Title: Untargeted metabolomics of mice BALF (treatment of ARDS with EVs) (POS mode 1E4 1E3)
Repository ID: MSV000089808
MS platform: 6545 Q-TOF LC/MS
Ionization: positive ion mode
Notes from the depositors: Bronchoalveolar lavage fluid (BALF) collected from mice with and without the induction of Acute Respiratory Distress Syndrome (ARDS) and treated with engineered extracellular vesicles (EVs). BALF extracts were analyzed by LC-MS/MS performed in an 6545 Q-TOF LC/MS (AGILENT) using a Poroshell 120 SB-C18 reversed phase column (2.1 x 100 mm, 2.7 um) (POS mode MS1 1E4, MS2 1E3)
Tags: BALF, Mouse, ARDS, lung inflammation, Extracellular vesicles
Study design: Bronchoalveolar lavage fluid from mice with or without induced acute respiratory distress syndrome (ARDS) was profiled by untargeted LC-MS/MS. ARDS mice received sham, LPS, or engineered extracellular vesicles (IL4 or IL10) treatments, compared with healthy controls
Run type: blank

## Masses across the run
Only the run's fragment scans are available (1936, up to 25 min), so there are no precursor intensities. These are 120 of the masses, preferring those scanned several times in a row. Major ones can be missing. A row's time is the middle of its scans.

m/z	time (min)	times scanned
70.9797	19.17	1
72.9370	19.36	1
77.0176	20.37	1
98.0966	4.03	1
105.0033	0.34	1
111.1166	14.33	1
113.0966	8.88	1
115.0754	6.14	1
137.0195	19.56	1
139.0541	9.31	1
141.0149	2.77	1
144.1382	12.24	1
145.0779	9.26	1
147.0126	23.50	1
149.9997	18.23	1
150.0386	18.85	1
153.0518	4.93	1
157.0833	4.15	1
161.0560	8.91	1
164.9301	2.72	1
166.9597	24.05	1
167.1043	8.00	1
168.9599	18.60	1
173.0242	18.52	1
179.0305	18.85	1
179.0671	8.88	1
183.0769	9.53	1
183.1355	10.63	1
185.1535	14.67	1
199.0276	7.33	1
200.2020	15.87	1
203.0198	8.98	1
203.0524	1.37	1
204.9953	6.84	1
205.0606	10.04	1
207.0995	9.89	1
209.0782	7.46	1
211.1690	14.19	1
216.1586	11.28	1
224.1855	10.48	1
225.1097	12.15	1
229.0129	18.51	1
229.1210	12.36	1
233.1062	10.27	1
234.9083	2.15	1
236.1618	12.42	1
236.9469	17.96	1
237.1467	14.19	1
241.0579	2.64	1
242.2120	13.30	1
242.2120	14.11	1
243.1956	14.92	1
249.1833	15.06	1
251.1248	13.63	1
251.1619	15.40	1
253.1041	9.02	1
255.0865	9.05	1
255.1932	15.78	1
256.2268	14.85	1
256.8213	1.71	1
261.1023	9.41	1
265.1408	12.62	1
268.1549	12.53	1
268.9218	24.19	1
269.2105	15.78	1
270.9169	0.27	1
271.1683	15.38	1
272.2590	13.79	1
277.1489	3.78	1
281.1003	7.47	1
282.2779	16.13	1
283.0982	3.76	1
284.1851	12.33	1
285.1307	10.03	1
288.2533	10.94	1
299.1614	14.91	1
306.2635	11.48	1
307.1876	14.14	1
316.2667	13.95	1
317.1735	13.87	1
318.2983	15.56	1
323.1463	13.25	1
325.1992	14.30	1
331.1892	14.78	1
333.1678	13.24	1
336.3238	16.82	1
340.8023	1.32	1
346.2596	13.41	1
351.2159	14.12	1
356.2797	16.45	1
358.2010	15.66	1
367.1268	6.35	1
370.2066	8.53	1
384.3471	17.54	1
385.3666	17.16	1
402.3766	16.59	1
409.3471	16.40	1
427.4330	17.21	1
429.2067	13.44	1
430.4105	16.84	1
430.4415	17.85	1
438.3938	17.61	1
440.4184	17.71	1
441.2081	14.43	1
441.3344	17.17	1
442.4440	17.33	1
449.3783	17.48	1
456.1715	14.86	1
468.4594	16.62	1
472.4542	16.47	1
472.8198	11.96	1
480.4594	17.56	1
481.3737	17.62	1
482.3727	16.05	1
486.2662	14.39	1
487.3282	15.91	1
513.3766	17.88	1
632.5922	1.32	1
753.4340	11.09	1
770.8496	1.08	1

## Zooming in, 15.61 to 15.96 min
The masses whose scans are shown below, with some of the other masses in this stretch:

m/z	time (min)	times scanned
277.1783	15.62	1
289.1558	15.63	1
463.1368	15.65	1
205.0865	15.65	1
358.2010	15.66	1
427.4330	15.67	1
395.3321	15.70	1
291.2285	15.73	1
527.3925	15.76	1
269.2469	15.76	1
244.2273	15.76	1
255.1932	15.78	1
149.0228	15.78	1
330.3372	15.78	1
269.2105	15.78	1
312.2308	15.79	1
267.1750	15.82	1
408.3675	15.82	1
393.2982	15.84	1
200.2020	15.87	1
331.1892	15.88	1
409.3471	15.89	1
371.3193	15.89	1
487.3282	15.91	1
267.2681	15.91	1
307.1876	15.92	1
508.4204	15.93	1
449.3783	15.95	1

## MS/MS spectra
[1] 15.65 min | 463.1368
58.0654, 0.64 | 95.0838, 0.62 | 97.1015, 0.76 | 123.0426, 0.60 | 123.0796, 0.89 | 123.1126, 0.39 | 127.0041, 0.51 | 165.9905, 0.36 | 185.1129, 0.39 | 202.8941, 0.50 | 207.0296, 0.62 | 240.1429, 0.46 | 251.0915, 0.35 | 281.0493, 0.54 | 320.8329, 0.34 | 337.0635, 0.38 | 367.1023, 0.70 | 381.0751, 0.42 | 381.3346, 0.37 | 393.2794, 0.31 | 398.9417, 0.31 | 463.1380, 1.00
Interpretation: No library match. No formula scored well.

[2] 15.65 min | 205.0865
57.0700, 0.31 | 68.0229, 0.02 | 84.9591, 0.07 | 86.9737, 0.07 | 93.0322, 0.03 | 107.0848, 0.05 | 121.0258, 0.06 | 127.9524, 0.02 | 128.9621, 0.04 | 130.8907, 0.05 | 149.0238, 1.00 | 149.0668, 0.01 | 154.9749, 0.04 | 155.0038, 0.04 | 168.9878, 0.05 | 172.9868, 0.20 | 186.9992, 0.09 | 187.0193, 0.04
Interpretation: Composition C12H13O3+; not identified further. Class: Benzene and substituted derivatives.
Annotated peaks: 57.0700: C4H9+; 107.0848: C8H11+; 149.0238: C8H5O3+

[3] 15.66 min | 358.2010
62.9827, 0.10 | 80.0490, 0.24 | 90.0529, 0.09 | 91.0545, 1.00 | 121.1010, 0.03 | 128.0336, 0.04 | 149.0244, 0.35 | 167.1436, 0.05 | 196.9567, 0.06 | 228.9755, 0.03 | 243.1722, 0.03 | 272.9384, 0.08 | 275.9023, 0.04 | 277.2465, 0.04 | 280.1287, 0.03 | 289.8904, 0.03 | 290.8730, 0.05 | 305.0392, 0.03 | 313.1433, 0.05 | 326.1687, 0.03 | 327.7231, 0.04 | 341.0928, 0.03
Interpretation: Ion formula probably C21H28NO4+.
Annotated peaks: 80.0490: C5H6N+; 91.0545: C7H7+; 128.0336: C5H6NO3+; 149.0244: C8H5O3+; 167.1436: C11H19O+; 313.1433: C19H21O4+

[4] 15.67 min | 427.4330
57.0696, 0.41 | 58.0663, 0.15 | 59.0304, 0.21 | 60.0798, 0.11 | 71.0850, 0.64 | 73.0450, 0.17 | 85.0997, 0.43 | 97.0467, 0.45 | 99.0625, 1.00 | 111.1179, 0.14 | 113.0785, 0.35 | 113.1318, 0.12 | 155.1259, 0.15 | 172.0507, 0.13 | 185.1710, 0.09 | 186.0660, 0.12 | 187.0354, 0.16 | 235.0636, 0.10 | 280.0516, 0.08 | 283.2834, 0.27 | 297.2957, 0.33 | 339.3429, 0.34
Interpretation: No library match. No formula scored well.

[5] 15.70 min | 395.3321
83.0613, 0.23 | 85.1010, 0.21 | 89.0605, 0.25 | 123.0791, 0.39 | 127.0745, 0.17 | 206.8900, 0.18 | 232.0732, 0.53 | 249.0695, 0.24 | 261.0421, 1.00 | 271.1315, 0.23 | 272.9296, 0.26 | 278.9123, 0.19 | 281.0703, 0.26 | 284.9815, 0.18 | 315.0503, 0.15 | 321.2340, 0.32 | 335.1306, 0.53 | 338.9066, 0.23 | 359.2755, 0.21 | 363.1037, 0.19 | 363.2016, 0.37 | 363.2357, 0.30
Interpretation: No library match. No formula scored well.

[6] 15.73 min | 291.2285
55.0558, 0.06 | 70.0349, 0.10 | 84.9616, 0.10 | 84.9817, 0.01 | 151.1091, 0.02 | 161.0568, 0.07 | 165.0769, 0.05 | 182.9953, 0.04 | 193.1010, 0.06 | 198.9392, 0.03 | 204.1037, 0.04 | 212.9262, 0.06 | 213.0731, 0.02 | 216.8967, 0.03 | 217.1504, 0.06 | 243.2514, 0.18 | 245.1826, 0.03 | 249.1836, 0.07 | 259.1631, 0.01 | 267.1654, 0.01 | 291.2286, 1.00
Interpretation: Composition C17H32NaO2+; not identified further. This ion alone may not settle the call.

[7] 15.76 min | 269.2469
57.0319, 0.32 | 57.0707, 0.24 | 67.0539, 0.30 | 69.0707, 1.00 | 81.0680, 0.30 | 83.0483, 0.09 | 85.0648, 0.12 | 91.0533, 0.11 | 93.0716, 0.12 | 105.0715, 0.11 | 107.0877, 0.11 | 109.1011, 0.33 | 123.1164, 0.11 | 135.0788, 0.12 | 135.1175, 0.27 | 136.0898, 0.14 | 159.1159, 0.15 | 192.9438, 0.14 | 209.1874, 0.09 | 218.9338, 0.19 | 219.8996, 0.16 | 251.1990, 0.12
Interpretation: Ion formula probably C17H33O2+.
Annotated peaks: 57.0319: C3H5O+; 57.0707: C4H9+; 67.0539: C5H7+; 69.0707: C5H9+; 83.0483: C5H7O+; 85.0648: C5H9O+; 91.0533: C7H7+; 105.0715: C8H9+; 109.1011: C8H13+; 123.1164: C9H15+; 135.1175: C10H15+

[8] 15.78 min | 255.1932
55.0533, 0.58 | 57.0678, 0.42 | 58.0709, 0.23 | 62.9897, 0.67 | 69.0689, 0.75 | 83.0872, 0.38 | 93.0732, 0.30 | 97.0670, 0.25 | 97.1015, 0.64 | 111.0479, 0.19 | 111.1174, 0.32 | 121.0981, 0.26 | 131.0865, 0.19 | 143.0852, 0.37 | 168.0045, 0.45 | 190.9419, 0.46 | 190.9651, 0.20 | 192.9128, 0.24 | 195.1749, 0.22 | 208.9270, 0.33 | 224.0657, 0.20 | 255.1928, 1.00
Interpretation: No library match. No formula scored well.

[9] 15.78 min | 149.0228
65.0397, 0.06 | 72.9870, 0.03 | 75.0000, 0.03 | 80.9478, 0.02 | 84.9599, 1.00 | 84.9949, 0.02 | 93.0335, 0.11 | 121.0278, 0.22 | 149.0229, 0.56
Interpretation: Ion formula probably C8H5O3+. Much of the strong signal is not assigned to this ion.

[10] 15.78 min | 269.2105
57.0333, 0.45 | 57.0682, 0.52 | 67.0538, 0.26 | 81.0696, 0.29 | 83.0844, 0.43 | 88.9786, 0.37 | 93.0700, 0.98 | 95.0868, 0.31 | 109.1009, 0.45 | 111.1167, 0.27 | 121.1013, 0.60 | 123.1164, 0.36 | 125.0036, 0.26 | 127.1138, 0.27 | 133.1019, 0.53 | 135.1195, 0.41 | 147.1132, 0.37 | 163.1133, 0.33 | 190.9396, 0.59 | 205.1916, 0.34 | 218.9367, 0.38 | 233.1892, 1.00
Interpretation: Ion formula probably C16H29O3+. A better scan would help confirm this.
Annotated peaks: 57.0333: C3H5O+; 57.0682: C4H9+; 67.0538: C5H7+; 81.0696: C6H9+; 83.0844: C6H11+; 93.0700: C7H9+; 95.0868: C7H11+; 109.1009: C8H13+; 111.1167: C8H15+; 121.1013: C9H13+; 123.1164: C9H15+; 133.1019: C10H13+; 233.1892: C16H25O+

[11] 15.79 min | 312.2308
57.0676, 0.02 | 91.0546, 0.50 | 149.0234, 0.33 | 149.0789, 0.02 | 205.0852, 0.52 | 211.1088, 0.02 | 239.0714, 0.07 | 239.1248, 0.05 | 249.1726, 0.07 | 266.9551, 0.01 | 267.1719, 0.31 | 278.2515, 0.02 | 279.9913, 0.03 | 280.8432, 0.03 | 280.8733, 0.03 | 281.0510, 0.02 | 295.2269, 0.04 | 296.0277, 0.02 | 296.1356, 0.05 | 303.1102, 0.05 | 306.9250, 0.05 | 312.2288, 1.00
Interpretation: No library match. No formula scored well. Precursor loses C2H7N to 267.1719.

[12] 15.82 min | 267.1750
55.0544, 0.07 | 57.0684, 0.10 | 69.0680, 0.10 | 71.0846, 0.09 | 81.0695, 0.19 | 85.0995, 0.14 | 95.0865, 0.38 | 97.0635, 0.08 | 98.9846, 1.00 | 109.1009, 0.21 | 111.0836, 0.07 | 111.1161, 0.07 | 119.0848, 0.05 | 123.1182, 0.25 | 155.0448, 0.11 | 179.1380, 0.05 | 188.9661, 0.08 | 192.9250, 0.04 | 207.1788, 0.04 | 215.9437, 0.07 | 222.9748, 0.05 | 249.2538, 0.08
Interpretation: Likely formula C12H27O4P ([M+H]+, ion C12H28O4P+). Class: Organic phosphoric acids and derivatives.
Annotated peaks: 55.0544: C4H7+; 57.0684: C4H9+; 71.0846: C5H11+; 81.0695: C6H9+; 85.0995: C6H13+; 95.0865: C7H11+; 97.0635: C6H9O+; 98.9846: H4O4P+; 109.1009: C8H13+; 111.1161: C8H15+; 119.0848: C9H11+; 123.1182: C9H15+
Possible structures for C12H27O4P [M+H]+ (probability): Dodecyl dihydrogen phosphate, CCCCCCCCCCCCOP(=O)(O)O, p=0.21; none of these, p=0.79

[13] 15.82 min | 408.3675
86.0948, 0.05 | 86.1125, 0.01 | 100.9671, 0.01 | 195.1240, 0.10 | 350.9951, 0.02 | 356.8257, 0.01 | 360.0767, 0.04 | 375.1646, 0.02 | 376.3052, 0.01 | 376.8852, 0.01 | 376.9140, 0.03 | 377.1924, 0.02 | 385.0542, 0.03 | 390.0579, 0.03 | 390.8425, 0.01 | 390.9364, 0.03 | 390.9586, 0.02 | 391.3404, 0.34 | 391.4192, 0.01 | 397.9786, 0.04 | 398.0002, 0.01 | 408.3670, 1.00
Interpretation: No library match. No formula scored well. Precursor loses NH3 to 391.3404.

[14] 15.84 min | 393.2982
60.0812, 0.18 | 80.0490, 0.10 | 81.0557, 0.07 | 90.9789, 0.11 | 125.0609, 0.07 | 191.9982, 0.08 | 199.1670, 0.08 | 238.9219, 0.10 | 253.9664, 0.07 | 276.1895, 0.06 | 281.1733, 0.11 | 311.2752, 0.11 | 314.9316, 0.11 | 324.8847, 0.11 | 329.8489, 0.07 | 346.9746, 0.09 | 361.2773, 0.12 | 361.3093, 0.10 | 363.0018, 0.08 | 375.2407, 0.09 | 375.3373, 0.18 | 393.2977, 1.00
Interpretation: Ion formula probably C22H42NaO4+. This ion alone may not settle the call.

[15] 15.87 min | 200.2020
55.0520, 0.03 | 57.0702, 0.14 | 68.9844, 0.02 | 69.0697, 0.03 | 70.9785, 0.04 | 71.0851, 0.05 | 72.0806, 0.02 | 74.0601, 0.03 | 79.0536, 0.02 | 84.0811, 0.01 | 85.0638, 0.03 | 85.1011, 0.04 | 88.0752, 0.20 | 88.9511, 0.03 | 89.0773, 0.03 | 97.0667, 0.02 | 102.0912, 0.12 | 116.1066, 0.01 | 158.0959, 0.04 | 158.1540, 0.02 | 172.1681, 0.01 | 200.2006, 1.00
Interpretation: [M+H]+ of C12H25NO; probably Dodecanamide, CCCCCCCCCCCC(N)=O or a near isomer. Class: Fatty Acyls.
Annotated peaks: 57.0702: C4H9+; 69.0697: C5H9+; 71.0851: C5H11+; 72.0806: C4H10N+; 74.0601: C3H8NO+; 79.0536: C6H7+; 84.0811: C5H10N+; 85.0638: C5H9O+; 85.1011: C6H13+; 88.0752: C4H10NO+; 102.0912: C5H12NO+; 116.1066: C6H14NO+; 158.1540: C9H20NO+; 172.1681: C10H22NO+; 200.2006: C12H26NO+ (precursor)

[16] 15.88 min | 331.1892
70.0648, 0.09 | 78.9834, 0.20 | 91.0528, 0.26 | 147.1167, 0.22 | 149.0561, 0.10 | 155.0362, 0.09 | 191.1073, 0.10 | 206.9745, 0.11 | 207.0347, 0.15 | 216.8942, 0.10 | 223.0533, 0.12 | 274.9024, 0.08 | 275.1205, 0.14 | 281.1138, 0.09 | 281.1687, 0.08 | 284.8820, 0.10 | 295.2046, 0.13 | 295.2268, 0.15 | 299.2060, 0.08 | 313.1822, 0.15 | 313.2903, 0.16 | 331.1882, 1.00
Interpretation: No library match. No formula scored well.

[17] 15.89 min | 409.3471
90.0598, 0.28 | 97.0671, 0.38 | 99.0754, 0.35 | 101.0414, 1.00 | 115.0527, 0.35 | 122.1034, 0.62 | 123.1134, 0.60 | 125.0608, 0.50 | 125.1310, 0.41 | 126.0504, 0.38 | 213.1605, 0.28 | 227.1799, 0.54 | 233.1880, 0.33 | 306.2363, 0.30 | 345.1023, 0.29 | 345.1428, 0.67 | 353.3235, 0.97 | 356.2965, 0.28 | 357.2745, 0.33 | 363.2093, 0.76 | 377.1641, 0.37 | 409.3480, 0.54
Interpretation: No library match. No formula scored well.

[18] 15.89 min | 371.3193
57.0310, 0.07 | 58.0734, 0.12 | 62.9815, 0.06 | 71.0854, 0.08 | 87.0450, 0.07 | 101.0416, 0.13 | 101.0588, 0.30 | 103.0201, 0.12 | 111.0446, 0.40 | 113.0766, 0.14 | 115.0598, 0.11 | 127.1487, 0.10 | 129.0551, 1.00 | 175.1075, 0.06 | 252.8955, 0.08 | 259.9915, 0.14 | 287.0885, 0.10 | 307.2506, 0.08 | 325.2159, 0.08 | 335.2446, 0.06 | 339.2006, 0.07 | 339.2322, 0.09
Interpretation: Ion formula probably C22H43O4+.
Annotated peaks: 71.0854: C5H11+; 87.0450: C4H7O2+; 101.0588: C5H9O2+; 111.0446: C6H7O2+; 127.1487: C9H19+; 129.0551: C6H9O3+

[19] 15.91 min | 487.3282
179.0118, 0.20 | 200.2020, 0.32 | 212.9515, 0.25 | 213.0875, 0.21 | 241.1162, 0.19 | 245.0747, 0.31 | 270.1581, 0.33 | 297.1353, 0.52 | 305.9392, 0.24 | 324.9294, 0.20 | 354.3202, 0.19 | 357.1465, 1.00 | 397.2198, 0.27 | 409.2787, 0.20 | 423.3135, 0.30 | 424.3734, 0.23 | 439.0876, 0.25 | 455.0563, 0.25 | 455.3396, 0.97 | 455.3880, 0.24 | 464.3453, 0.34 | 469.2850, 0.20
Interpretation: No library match. No formula scored well. Precursor loses CH2O2 + H2O to 423.3135, C6H6 to 409.2787.

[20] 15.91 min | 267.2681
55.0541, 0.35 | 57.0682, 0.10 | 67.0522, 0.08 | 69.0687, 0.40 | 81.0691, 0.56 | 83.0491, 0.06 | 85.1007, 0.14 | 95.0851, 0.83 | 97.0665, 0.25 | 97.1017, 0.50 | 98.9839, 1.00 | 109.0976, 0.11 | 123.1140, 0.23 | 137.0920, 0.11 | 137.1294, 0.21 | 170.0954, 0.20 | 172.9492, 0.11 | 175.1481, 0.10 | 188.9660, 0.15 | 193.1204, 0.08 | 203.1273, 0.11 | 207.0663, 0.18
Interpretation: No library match. No formula scored well.

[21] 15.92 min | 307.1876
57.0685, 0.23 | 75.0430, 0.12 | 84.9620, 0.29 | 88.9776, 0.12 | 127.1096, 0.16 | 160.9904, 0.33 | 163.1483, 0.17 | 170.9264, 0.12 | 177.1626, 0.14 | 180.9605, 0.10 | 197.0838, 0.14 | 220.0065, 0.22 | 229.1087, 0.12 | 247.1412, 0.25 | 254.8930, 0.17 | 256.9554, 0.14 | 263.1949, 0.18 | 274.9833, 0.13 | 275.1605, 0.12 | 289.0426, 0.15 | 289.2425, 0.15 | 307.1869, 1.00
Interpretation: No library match. No formula scored well. Precursor loses CH4O to 275.1605, CO2 to 263.1949.

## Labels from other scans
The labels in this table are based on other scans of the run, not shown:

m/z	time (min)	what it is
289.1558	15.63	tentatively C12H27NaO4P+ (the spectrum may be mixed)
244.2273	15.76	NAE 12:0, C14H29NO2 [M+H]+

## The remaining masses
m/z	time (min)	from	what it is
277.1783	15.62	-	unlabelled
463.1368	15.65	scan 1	unlabelled
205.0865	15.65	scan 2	C12H13O3+
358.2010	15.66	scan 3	tentatively C21H28NO4+
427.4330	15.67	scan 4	unlabelled
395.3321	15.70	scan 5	unlabelled
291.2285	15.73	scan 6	probably C17H32NaO2+
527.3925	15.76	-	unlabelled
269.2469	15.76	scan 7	tentatively C17H33O2+
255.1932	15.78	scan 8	unlabelled
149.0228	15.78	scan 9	tentatively C8H5O3+ (the spectrum may be mixed)
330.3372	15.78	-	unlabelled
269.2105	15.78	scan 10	tentatively C16H29O3+
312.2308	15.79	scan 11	unlabelled
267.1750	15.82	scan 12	probably C12H27O4P [M+H]+
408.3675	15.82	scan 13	unlabelled
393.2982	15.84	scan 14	tentatively C22H42NaO4+
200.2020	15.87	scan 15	likely Dodecanamide or an isomer, C12H25NO [M+H]+, usually a lab contaminant
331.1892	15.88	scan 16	unlabelled
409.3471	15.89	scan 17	unlabelled
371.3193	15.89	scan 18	tentatively C22H43O4+
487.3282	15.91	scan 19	unlabelled
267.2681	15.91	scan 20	unlabelled
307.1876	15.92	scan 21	unlabelled
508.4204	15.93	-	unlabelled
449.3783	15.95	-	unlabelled